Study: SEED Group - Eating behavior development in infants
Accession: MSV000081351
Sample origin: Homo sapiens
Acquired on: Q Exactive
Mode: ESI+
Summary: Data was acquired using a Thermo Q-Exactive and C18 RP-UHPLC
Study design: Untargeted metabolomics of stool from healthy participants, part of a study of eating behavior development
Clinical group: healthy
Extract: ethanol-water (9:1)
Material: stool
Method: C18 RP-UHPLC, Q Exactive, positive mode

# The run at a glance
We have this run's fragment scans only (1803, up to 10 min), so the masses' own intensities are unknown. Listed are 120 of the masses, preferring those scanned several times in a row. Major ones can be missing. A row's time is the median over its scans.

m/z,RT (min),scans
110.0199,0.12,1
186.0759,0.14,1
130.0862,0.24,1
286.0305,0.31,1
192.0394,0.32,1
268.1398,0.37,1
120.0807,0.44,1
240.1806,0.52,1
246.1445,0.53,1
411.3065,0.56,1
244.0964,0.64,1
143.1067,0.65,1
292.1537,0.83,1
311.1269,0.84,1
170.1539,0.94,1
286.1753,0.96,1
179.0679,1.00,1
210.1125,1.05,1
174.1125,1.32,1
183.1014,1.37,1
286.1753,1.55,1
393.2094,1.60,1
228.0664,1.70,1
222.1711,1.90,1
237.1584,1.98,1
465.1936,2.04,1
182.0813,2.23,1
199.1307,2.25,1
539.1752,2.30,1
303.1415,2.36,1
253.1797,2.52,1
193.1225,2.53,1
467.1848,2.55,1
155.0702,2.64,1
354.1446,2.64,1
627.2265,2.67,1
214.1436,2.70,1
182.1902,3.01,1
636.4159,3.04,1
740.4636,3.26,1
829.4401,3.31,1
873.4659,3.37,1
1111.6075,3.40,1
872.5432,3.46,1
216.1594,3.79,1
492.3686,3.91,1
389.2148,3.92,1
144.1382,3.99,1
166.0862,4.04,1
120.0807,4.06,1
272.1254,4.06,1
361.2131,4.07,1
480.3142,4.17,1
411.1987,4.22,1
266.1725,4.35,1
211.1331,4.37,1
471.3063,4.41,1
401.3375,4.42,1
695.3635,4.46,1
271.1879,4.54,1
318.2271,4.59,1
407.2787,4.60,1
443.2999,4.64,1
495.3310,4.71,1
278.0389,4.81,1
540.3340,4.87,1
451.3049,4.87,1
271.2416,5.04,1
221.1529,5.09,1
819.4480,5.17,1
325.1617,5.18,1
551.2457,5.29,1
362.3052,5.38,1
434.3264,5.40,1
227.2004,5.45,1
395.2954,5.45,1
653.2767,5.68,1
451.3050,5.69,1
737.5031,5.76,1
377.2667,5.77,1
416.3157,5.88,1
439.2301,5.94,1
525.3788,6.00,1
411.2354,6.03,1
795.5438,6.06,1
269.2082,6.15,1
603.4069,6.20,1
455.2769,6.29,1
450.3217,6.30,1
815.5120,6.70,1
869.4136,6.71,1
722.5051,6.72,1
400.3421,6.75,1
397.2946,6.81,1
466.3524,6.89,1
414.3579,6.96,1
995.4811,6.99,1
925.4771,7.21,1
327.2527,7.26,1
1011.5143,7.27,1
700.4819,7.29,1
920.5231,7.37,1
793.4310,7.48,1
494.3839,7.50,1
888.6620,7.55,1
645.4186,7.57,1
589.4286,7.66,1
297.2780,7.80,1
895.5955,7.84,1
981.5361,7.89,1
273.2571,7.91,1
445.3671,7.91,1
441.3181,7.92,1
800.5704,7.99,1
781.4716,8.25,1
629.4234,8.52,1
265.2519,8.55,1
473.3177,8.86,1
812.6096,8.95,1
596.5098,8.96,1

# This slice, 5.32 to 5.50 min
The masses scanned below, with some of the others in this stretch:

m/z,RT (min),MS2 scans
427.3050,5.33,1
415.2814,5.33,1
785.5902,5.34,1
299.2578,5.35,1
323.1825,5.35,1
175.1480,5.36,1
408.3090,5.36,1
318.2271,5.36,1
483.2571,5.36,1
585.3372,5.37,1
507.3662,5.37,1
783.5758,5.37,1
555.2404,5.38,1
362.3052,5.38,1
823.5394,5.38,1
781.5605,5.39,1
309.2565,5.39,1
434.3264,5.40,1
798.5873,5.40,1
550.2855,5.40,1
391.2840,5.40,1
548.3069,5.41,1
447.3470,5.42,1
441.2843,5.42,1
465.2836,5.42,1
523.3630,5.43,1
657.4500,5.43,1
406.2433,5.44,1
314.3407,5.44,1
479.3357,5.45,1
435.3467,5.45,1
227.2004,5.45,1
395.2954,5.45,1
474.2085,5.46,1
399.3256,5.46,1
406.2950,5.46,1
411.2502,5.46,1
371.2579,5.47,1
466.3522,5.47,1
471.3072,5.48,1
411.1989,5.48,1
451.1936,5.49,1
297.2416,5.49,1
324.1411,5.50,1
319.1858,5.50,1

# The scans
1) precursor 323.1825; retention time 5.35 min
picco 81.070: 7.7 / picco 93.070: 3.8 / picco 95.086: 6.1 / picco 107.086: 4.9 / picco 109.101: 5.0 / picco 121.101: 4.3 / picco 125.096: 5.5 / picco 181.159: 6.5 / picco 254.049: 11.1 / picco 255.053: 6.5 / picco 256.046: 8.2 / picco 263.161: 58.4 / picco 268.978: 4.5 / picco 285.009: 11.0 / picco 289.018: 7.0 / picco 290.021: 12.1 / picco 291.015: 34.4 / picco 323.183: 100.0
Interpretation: C16H28NaO5+; most likely C16H28O5 as [M+Na]+. No structure assigned.

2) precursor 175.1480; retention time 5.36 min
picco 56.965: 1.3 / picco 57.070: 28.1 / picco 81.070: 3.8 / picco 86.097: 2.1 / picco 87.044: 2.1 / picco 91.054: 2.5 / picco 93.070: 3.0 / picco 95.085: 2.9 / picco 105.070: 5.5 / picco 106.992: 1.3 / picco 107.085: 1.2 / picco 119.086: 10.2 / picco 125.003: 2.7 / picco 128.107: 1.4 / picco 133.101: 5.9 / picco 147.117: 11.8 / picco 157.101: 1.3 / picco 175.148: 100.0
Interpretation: Composition C13H19+; not identified further. May be an in-source fragment. (p = 1.00).
Peak formulas, by exact mass: 57.070 C4H9+; 81.070 C6H9+; 91.054 C7H7+; 93.070 C7H9+; 95.085 C7H11+; 105.070 C8H9+; 107.085 C8H11+; 119.086 C9H11+; 133.101 C10H13+; 147.117 C11H15+; 175.148 C13H19+ precursor

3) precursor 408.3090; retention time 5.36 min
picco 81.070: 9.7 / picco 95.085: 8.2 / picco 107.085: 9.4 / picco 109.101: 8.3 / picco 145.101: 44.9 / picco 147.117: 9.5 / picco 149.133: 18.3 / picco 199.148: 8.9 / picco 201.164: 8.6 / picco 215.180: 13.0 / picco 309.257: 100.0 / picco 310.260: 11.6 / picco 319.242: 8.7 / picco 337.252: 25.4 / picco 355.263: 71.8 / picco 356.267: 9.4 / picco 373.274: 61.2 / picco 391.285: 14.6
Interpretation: [M+NH4]+ of C24H38O4. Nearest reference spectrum 12-Ketolithocholic acid, C1(O)CCC2(C)C(CCC3C2CC(=O)C2(C)C(C(C)CCC(=O)O)CCC32)C1; the fit is partial, so an isomer is as likely.
Peak formulas, by exact mass: 81.070 C6H9+; 95.085 C7H11+; 107.085 C8H11+; 109.101 C8H13+; 145.101 C11H13+; 147.117 C11H15+; 149.133 C11H17+; 199.148 C15H19+; 201.164 C15H21+; 215.180 C16H23+; 309.257 C23H33+; 337.252 C24H33O+; 355.263 C24H35O2+; 373.274 C24H37O3+; 391.285 C24H39O4+

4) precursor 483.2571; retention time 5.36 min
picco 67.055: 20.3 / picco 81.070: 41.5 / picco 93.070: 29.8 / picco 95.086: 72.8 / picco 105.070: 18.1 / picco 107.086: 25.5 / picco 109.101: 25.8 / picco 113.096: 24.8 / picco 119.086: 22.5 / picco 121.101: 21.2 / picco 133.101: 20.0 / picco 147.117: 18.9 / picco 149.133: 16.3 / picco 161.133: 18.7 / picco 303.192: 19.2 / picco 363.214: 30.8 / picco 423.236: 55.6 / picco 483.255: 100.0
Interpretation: Precursor loses C2H4O2 to 423.236, C6H12O6 to 303.192. Small ions: 161.133 C12H17+, 149.133 C11H17+, 147.117 C11H15+, 133.101 C10H13+, 119.086 C9H11+, 109.101 C8H13+, 107.086 C8H11+, 105.070 C8H9+, 95.086 C7H11+, 93.070 C7H9+, 81.070 C6H9+, 67.055 C5H7+.

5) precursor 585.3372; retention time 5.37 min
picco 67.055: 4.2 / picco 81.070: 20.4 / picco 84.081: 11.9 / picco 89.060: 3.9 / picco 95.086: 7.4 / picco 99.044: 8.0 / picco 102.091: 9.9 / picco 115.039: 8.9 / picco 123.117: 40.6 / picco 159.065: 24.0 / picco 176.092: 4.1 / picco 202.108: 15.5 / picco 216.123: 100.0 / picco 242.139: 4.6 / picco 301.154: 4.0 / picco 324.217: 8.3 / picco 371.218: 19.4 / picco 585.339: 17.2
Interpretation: Tentative composition C29H49N2O10+. (p = 0.58).
Peak formulas, by exact mass: 67.055 C5H7+; 81.070 C6H9+; 84.081 C5H10N+; 95.086 C7H11+; 99.044 C5H7O2+; 102.091 C5H12NO+; 115.039 C5H7O3+; 123.117 C9H15+; 159.065 C7H11O4+; 176.092 C7H14NO4+; 202.108 C9H16NO4+; 216.123 C10H18NO4+; 242.139 C12H20NO4+; 324.217 C18H30NO4+; 371.218 C18H31N2O6+; 585.339 C29H49N2O10+ precursor

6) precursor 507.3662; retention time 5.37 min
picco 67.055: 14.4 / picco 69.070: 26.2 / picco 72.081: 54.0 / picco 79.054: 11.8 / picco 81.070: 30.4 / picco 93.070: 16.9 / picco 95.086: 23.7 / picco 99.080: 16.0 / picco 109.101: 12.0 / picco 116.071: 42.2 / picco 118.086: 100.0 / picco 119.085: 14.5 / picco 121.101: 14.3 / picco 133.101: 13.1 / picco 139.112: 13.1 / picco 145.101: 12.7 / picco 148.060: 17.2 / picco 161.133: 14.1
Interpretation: Tentative composition C30H51O6+. A better scan would help confirm this. (p = 0.74).
Peak formulas, by exact mass: 67.055 C5H7+; 69.070 C5H9+; 79.054 C6H7+; 81.070 C6H9+; 93.070 C7H9+; 95.086 C7H11+; 99.080 C6H11O+; 109.101 C8H13+; 119.085 C9H11+; 133.101 C10H13+; 139.112 C9H15O+; 145.101 C11H13+; 161.133 C12H17+

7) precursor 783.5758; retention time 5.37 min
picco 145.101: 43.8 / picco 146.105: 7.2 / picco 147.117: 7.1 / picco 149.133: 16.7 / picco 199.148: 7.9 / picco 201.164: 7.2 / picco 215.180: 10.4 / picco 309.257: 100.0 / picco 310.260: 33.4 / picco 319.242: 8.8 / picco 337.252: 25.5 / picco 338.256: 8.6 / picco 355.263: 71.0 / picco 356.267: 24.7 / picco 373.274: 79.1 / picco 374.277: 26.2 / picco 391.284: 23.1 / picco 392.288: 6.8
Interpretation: Tentative composition C48H79O8+. The call may need more than this one scan. (p = 0.63).
Ranked candidates for C48H78O8 [M+H]+: CC(CCC(=O)O)C1CCC2C3C(O)CC4CC(OC(=O)CCC(C)C5CCC6C7C(O)CC8CC(O)CCC8(C)C7CC(O)C56C)CCC4(C)C3CCC12C: 20%; CC(CCC(=O)OC1CCC2(C)C(C1)CC(O)C1C2CC(O)C2(C)C(C(C)CCC(=O)O)CCC12)C1CCC2C3CCC4CC(O)CCC4(C)C3CC(O)C12C: 5%; CC(CCC(=O)OC1CCC2(C)C(C1)CC(O)C1C2CC(O)C2(C)C(C(C)CCC(=O)O)CCC12)C1CCC2C3C(O)CC4CC(O)CCC4(C)C3CCC12C: 4%; not listed: 71%
Peak formulas, by exact mass: 145.101 C11H13+; 147.117 C11H15+; 149.133 C11H17+; 199.148 C15H19+; 201.164 C15H21+; 215.180 C16H23+; 309.257 C23H33+; 319.242 C24H31+; 337.252 C24H33O+; 355.263 C24H35O2+; 373.274 C24H37O3+; 391.284 C24H39O4+

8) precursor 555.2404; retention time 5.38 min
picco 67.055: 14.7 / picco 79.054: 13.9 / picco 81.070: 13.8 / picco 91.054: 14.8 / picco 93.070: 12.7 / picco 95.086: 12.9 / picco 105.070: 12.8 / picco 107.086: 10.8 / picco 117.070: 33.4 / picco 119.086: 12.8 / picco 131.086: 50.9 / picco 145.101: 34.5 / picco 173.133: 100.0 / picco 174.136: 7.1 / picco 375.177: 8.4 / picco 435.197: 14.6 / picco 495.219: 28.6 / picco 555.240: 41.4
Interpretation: Tentative composition C25H40NaO12+. This ion alone may not settle the call. (p = 0.73).
Peak formulas, by exact mass: 67.055 C5H7+; 79.054 C6H7+; 81.070 C6H9+; 91.054 C7H7+; 93.070 C7H9+; 95.086 C7H11+; 105.070 C8H9+; 107.086 C8H11+; 117.070 C9H9+; 119.086 C9H11+; 131.086 C10H11+; 145.101 C11H13+; 173.133 C13H17+; 375.177 C19H28NaO6+; 435.197 C21H32NaO8+; 495.219 C23H36NaO10+; 555.240 C25H40NaO12+ precursor

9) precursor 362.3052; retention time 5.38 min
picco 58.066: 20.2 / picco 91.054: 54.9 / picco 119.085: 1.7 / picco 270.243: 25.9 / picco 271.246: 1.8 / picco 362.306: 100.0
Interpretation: Composition C23H40NO2+; not identified further. (p = 1.00). Likely class: Benzene and substituted derivatives.
Peak formulas, by exact mass: 58.066 C3H8N+; 91.054 C7H7+; 270.243 C16H32NO2+; 362.306 C23H40NO2+ precursor

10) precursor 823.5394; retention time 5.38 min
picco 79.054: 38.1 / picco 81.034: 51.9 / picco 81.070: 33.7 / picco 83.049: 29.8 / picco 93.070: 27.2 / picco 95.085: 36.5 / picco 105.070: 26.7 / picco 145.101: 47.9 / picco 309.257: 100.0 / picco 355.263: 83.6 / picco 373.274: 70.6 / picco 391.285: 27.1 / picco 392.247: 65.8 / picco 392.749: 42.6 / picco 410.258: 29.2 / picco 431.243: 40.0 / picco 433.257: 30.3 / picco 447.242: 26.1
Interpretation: Small ions: 145.101 C11H13+, 105.070 C8H9+, 95.085 C7H11+, 93.070 C7H9+, 83.049 C5H7O+, 81.070 C6H9+, 81.034 C5H5O+, 79.054 C6H7+.

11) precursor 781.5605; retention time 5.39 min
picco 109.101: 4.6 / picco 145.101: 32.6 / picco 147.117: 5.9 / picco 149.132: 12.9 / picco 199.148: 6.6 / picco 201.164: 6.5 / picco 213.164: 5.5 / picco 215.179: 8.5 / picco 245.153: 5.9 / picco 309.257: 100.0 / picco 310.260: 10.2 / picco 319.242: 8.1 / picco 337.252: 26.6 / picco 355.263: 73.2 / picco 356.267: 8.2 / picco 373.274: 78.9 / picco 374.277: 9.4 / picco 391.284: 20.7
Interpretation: Comes out with scan 3, and the two masses fit one molecule, C24H38O4, as [M+NH4]+ there and [2M+H]+ here. That would make the ion C48H77O8+.
Peak formulas, by exact mass: 109.101 C8H13+; 145.101 C11H13+; 147.117 C11H15+; 149.132 C11H17+; 199.148 C15H19+; 201.164 C15H21+; 213.164 C16H21+; 215.179 C16H23+; 245.153 C16H21O2+; 309.257 C23H33+; 319.242 C24H31+; 337.252 C24H33O+; 355.263 C24H35O2+; 373.274 C24H37O3+; 391.284 C24H39O4+

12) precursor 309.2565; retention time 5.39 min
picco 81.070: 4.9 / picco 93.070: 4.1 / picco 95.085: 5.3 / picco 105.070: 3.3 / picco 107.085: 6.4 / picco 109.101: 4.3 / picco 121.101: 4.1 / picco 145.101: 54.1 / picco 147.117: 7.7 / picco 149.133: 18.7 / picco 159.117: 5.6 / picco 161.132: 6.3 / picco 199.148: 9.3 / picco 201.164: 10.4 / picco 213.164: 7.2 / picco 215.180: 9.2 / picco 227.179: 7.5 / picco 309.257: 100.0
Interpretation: Composition C23H33+; not identified further. May be an in-source fragment. (p = 0.95).
Peak formulas, by exact mass: 81.070 C6H9+; 93.070 C7H9+; 95.085 C7H11+; 105.070 C8H9+; 107.085 C8H11+; 109.101 C8H13+; 145.101 C11H13+; 147.117 C11H15+; 149.133 C11H17+; 159.117 C12H15+; 161.132 C12H17+; 199.148 C15H19+; 201.164 C15H21+; 213.164 C16H21+; 215.180 C16H23+; 227.179 C17H23+; 309.257 C23H33+ precursor

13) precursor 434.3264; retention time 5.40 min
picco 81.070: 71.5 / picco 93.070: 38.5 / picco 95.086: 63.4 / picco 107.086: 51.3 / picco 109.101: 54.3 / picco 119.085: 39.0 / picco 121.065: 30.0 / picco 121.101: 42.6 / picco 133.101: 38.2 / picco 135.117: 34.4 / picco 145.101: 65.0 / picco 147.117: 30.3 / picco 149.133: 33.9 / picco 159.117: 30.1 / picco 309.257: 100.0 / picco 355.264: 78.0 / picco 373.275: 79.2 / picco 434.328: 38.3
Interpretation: Tentative composition C26H44NO4+. This ion alone may not settle the call. (p = 0.80).
Peak formulas, by exact mass: 81.070 C6H9+; 93.070 C7H9+; 95.086 C7H11+; 107.086 C8H11+; 109.101 C8H13+; 119.085 C9H11+; 121.065 C8H9O+; 133.101 C10H13+; 135.117 C10H15+; 145.101 C11H13+; 147.117 C11H15+; 149.133 C11H17+; 159.117 C12H15+; 309.257 C23H33+; 355.264 C24H35O2+; 373.275 C24H37O3+; 434.328 C26H44NO4+ precursor

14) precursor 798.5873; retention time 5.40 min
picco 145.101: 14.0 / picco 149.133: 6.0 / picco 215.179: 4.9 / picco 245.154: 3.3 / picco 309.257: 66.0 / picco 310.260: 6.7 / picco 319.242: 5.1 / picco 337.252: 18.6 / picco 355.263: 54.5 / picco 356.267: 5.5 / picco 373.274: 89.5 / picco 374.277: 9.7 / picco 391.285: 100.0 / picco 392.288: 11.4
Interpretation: Comes out with scan 3, and the two masses fit one molecule, C24H38O4, as [M+NH4]+ there and [2M+NH4]+ here. Likely 12-Ketolithocholic acid, CC(CCC(=O)O)C1CCC2C3CCC4CC(O)CCC4(C)C3CC(=O)C12C or a close isomer (C24H38O4, [2M+NH4]+). (p = 0.78). Likely class: Steroids and steroid derivatives. This ion alone may not settle the call.
Peak formulas, by exact mass: 145.101 C11H13+; 149.133 C11H17+; 215.179 C16H23+; 309.257 C23H33+; 319.242 C24H31+; 337.252 C24H33O+; 355.263 C24H35O2+; 373.274 C24H37O3+; 391.285 C24H39O4+

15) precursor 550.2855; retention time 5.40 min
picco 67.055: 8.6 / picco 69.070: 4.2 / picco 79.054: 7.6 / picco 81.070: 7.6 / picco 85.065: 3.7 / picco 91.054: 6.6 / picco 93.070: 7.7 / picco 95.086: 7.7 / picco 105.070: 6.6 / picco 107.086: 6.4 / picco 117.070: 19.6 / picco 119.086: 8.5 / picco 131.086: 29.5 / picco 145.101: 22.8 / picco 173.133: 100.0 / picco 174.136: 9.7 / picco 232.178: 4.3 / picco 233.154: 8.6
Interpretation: C25H44NO12+; most likely C25H40O12 as [M+NH4]+. No structure assigned. (p = 0.78).
Peak formulas, by exact mass: 67.055 C5H7+; 69.070 C5H9+; 79.054 C6H7+; 81.070 C6H9+; 91.054 C7H7+; 93.070 C7H9+; 95.086 C7H11+; 105.070 C8H9+; 107.086 C8H11+; 117.070 C9H9+; 119.086 C9H11+; 131.086 C10H11+; 145.101 C11H13+; 173.133 C13H17+; 233.154 C15H21O2+

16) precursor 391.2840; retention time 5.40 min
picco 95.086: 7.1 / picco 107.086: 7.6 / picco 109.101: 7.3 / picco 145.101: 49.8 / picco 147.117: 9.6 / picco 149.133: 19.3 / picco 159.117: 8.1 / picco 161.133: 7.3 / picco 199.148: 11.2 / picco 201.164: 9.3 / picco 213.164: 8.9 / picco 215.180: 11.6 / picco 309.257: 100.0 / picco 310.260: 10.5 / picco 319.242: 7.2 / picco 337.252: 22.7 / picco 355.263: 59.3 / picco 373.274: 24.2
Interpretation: Elutes with scan 14, and the two masses fit one molecule, C24H38O4, as [2M+NH4]+ there and [M+H]+ here. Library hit: 12-Ketolithocholic acid; C24H38O4; [M+H]+; CC(CCC(=O)O)C1CCC2C3CCC4CC(O)CCC4(C)C3CC(=O)C12C.
Peak formulas, by exact mass: 95.086 C7H11+; 107.086 C8H11+; 109.101 C8H13+; 145.101 C11H13+; 147.117 C11H15+; 149.133 C11H17+; 159.117 C12H15+; 161.133 C12H17+; 199.148 C15H19+; 201.164 C15H21+; 213.164 C16H21+; 215.180 C16H23+; 309.257 C23H33+; 319.242 C24H31+; 337.252 C24H33O+; 355.263 C24H35O2+; 373.274 C24H37O3+

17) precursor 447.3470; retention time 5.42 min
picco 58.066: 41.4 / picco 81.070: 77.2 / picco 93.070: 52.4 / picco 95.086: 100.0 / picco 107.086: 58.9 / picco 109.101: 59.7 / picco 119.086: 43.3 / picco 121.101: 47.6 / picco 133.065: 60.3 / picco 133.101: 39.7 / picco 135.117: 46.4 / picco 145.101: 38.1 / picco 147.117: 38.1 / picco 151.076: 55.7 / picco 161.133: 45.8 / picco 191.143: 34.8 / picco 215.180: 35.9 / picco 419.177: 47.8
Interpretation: Small ions: 161.133 C12H17+, 147.117 C11H15+, 145.101 C11H13+, 135.117 C10H15+, 133.101 C10H13+, 119.086 C9H11+, 109.101 C8H13+, 107.086 C8H11+, 95.086 C7H11+, 93.070 C7H9+, 81.070 C6H9+, 58.066 C3H8N+.

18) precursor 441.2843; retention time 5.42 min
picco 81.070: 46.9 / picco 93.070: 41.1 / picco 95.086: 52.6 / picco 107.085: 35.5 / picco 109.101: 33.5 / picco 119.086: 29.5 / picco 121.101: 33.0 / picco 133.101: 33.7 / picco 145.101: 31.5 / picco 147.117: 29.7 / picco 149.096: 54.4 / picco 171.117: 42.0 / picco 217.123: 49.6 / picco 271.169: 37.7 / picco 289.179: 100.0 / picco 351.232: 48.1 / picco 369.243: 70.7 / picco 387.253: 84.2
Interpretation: Precursor loses 3 H2O to 387.253. Small ions: 171.117 C13H15+, 147.117 C11H15+, 145.101 C11H13+, 133.101 C10H13+, 119.086 C9H11+, 109.101 C8H13+, 107.085 C8H11+, 95.086 C7H11+, 93.070 C7H9+, 81.070 C6H9+.

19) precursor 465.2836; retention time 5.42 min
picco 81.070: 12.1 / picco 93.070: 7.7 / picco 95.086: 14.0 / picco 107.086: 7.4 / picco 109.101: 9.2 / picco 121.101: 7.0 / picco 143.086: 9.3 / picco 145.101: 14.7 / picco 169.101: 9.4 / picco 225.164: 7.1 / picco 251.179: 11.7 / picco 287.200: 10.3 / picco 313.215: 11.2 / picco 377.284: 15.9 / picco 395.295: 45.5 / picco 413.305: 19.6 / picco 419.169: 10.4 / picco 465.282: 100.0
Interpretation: Small ions: 169.101 C13H13+, 145.101 C11H13+, 143.086 C11H11+, 109.101 C8H13+, 107.086 C8H11+, 95.086 C7H11+, 93.070 C7H9+, 81.070 C6H9+.

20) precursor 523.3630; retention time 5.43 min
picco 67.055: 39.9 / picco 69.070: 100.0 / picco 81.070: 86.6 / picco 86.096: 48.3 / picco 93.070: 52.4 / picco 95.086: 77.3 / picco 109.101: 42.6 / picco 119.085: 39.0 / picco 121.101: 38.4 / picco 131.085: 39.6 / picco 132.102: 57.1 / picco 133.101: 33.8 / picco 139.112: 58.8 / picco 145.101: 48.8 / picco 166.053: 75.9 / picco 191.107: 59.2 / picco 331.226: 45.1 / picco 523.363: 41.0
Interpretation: Small ions: 145.101 C11H13+, 133.101 C10H13+, 131.085 C10H11+, 119.085 C9H11+, 109.101 C8H13+, 95.086 C7H11+, 93.070 C7H9+, 86.096 C5H12N+, 81.070 C6H9+, 69.070 C5H9+, 67.055 C5H7+. Often a marker: 86.096 (leucine or isoleucine immonium); isomers are possible.

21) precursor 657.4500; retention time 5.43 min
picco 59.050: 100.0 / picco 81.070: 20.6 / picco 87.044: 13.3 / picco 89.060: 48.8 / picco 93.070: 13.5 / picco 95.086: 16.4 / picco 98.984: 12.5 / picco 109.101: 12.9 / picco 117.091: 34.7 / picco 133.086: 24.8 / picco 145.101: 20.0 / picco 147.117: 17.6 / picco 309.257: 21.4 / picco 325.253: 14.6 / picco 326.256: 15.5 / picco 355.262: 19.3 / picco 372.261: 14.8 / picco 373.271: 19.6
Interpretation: Small ions: 147.117 C11H15+, 145.101 C11H13+, 133.086 C6H13O3+, 109.101 C8H13+, 95.086 C7H11+, 93.070 C7H9+, 89.060 C4H9O2+, 87.044 C4H7O2+, 81.070 C6H9+, 59.050 C3H7O+. Often a marker: 133.086 (polyethylene glycol unit), 89.060 (polyethylene glycol unit); isomers are possible.

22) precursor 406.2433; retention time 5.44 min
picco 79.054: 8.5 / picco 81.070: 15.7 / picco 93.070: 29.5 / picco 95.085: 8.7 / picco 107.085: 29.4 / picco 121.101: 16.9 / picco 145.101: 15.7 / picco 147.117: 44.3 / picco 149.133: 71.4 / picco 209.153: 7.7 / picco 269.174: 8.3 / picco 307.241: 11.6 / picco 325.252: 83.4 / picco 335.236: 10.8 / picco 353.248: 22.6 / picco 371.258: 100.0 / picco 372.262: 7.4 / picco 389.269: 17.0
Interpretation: Composition C19H36NO8+; not identified further. A better scan would help confirm this. Some main peaks are unassigned, so the spectrum may be mixed.

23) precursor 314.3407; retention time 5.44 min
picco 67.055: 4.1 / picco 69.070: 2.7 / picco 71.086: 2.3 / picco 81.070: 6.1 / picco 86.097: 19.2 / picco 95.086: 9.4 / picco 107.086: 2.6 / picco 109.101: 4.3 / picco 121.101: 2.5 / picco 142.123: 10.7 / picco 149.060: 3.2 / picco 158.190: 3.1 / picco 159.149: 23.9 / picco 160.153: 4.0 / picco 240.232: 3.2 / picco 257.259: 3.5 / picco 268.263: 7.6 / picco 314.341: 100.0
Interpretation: Small ions: 158.190 C10H24N+, 109.101 C8H13+, 107.086 C8H11+, 95.086 C7H11+, 86.097 C5H12N+, 81.070 C6H9+, 71.086 C5H11+, 69.070 C5H9+, 67.055 C5H7+. Often a marker: 86.097 (leucine or isoleucine immonium); isomers are possible.

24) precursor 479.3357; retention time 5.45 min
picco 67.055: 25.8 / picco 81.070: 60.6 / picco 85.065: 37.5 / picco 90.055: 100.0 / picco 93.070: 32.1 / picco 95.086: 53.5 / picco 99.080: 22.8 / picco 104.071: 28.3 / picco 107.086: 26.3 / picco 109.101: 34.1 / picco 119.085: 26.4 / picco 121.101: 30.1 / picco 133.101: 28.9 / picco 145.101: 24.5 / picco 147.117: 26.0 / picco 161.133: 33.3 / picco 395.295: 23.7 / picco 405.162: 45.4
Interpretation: Composition C28H47O6+; not identified further. (p = 0.96).
Peak formulas, by exact mass: 67.055 C5H7+; 81.070 C6H9+; 85.065 C5H9O+; 93.070 C7H9+; 95.086 C7H11+; 99.080 C6H11O+; 107.086 C8H11+; 109.101 C8H13+; 119.085 C9H11+; 133.101 C10H13+; 145.101 C11H13+; 147.117 C11H15+; 161.133 C12H17+; 395.295 C27H39O2+

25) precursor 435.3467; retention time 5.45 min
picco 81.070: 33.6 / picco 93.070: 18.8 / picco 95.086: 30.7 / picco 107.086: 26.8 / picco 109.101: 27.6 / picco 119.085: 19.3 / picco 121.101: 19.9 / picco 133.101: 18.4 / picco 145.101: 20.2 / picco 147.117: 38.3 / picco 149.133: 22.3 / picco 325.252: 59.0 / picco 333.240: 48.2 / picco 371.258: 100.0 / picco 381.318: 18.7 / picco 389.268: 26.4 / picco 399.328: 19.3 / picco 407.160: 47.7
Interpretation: Tentative composition C27H47O4+. (p = 0.70).
Peak formulas, by exact mass: 81.070 C6H9+; 93.070 C7H9+; 95.086 C7H11+; 107.086 C8H11+; 109.101 C8H13+; 119.085 C9H11+; 133.101 C10H13+; 145.101 C11H13+; 147.117 C11H15+; 149.133 C11H17+; 399.328 C27H43O2+

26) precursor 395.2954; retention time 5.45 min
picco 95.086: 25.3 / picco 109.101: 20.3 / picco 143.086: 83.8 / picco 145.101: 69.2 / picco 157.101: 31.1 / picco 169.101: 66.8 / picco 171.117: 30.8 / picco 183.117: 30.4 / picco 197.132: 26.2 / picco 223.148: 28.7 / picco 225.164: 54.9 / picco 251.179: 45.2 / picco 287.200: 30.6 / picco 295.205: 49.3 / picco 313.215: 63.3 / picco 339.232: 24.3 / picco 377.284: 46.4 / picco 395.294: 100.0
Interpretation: Composition C27H39O2+; not identified further. (p = 0.99). Likely class: Steroids and steroid derivatives.
Peak formulas, by exact mass: 95.086 C7H11+; 109.101 C8H13+; 143.086 C11H11+; 145.101 C11H13+; 157.101 C12H13+; 169.101 C13H13+; 171.117 C13H15+; 183.117 C14H15+; 197.132 C15H17+; 223.148 C17H19+; 225.164 C17H21+; 251.179 C19H23+; 287.200 C19H27O2+; 295.205 C21H27O+; 313.215 C21H29O2+; 339.232 C23H31O2+; 377.284 C27H37O+; 395.294 C27H39O2+ precursor

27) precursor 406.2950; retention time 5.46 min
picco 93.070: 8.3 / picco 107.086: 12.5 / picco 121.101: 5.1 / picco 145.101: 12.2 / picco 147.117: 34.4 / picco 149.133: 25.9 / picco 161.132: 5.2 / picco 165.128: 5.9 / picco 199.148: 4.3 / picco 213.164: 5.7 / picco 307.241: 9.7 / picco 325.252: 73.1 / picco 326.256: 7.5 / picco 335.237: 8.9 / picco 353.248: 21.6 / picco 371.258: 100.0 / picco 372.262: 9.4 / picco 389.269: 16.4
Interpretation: Composition C24H40NO4+; not identified further. (p = 1.00).
Peak formulas, by exact mass: 93.070 C7H9+; 107.086 C8H11+; 145.101 C11H13+; 147.117 C11H15+; 149.133 C11H17+; 161.132 C12H17+; 165.128 C11H17O+; 199.148 C15H19+; 213.164 C16H21+; 307.241 C23H31+; 325.252 C23H33O+; 335.237 C24H31O+; 353.248 C24H33O2+; 371.258 C24H35O3+; 389.269 C24H37O4+

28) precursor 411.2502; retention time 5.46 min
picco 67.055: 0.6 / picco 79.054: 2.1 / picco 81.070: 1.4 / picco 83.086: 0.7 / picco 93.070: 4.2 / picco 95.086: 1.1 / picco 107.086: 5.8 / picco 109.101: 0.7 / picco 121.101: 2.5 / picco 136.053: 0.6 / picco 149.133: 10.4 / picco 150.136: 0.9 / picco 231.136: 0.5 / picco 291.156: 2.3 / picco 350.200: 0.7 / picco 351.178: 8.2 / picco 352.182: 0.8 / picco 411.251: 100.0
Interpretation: Tentative composition C24H36NaO4+. (p = 0.51).
Peak formulas, by exact mass: 67.055 C5H7+; 79.054 C6H7+; 81.070 C6H9+; 83.086 C6H11+; 93.070 C7H9+; 95.086 C7H11+; 107.086 C8H11+; 109.101 C8H13+; 149.133 C11H17+; 231.136 C13H20NaO2+; 291.156 C15H24NaO4+; 411.251 C24H36NaO4+ precursor

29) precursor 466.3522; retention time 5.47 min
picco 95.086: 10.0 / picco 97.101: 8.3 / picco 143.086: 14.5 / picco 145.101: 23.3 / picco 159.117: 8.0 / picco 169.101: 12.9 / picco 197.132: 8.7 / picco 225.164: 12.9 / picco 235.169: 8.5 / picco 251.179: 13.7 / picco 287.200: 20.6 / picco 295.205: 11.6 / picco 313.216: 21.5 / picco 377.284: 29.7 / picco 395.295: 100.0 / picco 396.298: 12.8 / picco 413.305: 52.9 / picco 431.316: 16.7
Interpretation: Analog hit: trihydroxycholestanoic acid | CC(CCCC(C)C1CCC2C3C(O)CC4CC(O)CCC4(C)C3CC(O)C12C)C(=O)O | [M+NH4]+ | delta -2.0157 | -H2. Ion C27H48NO5+, neutral C27H44O5. The scaffold is a hypothesis.
Peak formulas, by exact mass: 95.086 C7H11+; 97.101 C7H13+; 143.086 C11H11+; 145.101 C11H13+; 159.117 C12H15+; 169.101 C13H13+; 197.132 C15H17+; 225.164 C17H21+; 235.169 C15H23O2+; 251.179 C19H23+; 377.284 C27H37O+; 395.295 C27H39O2+; 413.305 C27H41O3+; 431.316 C27H43O4+

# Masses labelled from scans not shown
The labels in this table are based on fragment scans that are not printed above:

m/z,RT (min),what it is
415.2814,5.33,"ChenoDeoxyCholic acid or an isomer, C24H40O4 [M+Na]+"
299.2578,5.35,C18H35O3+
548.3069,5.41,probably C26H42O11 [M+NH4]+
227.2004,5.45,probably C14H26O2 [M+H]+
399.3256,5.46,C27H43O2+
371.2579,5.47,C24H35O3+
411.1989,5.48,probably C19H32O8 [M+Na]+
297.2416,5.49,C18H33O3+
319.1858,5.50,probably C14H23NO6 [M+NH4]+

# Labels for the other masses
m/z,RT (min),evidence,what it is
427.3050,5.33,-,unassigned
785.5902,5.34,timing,probably [2M+H]+ of the molecule that gives 415.2814 (ChenoDeoxyCholic acid or an isomer)
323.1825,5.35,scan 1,probably C16H28O5 [M+Na]+
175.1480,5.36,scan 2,C13H19+
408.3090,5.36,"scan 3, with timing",probably [M+NH4]+ of the molecule that gives 391.2840 (putatively 12-Ketolithocholic acid)
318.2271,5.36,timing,probably [M+NH4]+ of the molecule that gives 323.1825 (C16H28O5)
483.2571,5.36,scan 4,unassigned
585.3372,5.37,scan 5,tentatively C29H49N2O10+
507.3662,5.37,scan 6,tentatively C30H51O6+
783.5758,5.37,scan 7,tentatively C48H79O8+
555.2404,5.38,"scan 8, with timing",probably [M+Na]+ of the molecule that gives 550.2855 (C25H40O12)
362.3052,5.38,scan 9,C23H40NO2+
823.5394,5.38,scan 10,unassigned
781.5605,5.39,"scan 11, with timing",probably [2M+H]+ of the molecule that gives 391.2840 (putatively 12-Ketolithocholic acid)
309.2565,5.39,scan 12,probably C23H33+
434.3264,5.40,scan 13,tentatively C26H44NO4+
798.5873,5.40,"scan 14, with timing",probably [2M+NH4]+ of the molecule that gives 391.2840 (putatively 12-Ketolithocholic acid)
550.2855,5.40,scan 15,probably C25H40O12 [M+NH4]+
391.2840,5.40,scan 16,"putatively 12-Ketolithocholic acid, C24H38O4 [M+H]+"
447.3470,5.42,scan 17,unassigned
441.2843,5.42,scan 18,unassigned
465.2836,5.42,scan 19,unassigned
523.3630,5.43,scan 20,unassigned
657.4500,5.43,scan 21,unassigned
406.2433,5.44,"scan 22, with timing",probably [M+NH4]+ of the molecule that gives 411.1989 (C19H32O8)
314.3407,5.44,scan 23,unassigned
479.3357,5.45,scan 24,C28H47O6+
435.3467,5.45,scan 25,tentatively C27H47O4+
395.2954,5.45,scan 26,C27H39O2+
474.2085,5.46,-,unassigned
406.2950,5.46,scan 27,C24H40NO4+
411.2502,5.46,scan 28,tentatively C24H36NaO4+
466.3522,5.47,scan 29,probably C27H44O5 [M+NH4]+
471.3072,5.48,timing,probably [M+Na]+ of the molecule that gives 466.3522 (C27H44O5)
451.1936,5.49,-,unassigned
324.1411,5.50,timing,probably [M+Na]+ of the molecule that gives 319.1858 (C14H23NO6)

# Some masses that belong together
- At 5.33 min, 2 masses probably come from one molecule, ChenoDeoxyCholic acid or an isomer (C24H40O4): 415.2814 [M+Na]+ and 785.5902 [2M+H]+.
- At 5.35 min, 2 masses probably come from one molecule, C16H28O5: 323.1825 [M+Na]+ and 318.2271 [M+NH4]+.
- At 5.40 min, 2 masses probably come from one molecule, C25H40O12: 550.2855 [M+NH4]+ and 555.2404 [M+Na]+.
- At 5.40 min, 4 masses probably come from one molecule, putatively 12-Ketolithocholic acid (C24H38O4): 391.2840 [M+H]+, 408.3090 [M+NH4]+, 781.5605 [2M+H]+ and 798.5873 [2M+NH4]+.
- At 5.47 min, 2 masses probably come from one molecule, C27H44O5: 466.3522 [M+NH4]+ and 471.3072 [M+Na]+.
- At 5.48 min, 2 masses probably come from one molecule, C19H32O8: 411.1989 [M+Na]+ and 406.2433 [M+NH4]+.
- At 5.50 min, 2 masses probably come from one molecule, C14H23NO6: 319.1858 [M+NH4]+ and 324.1411 [M+Na]+.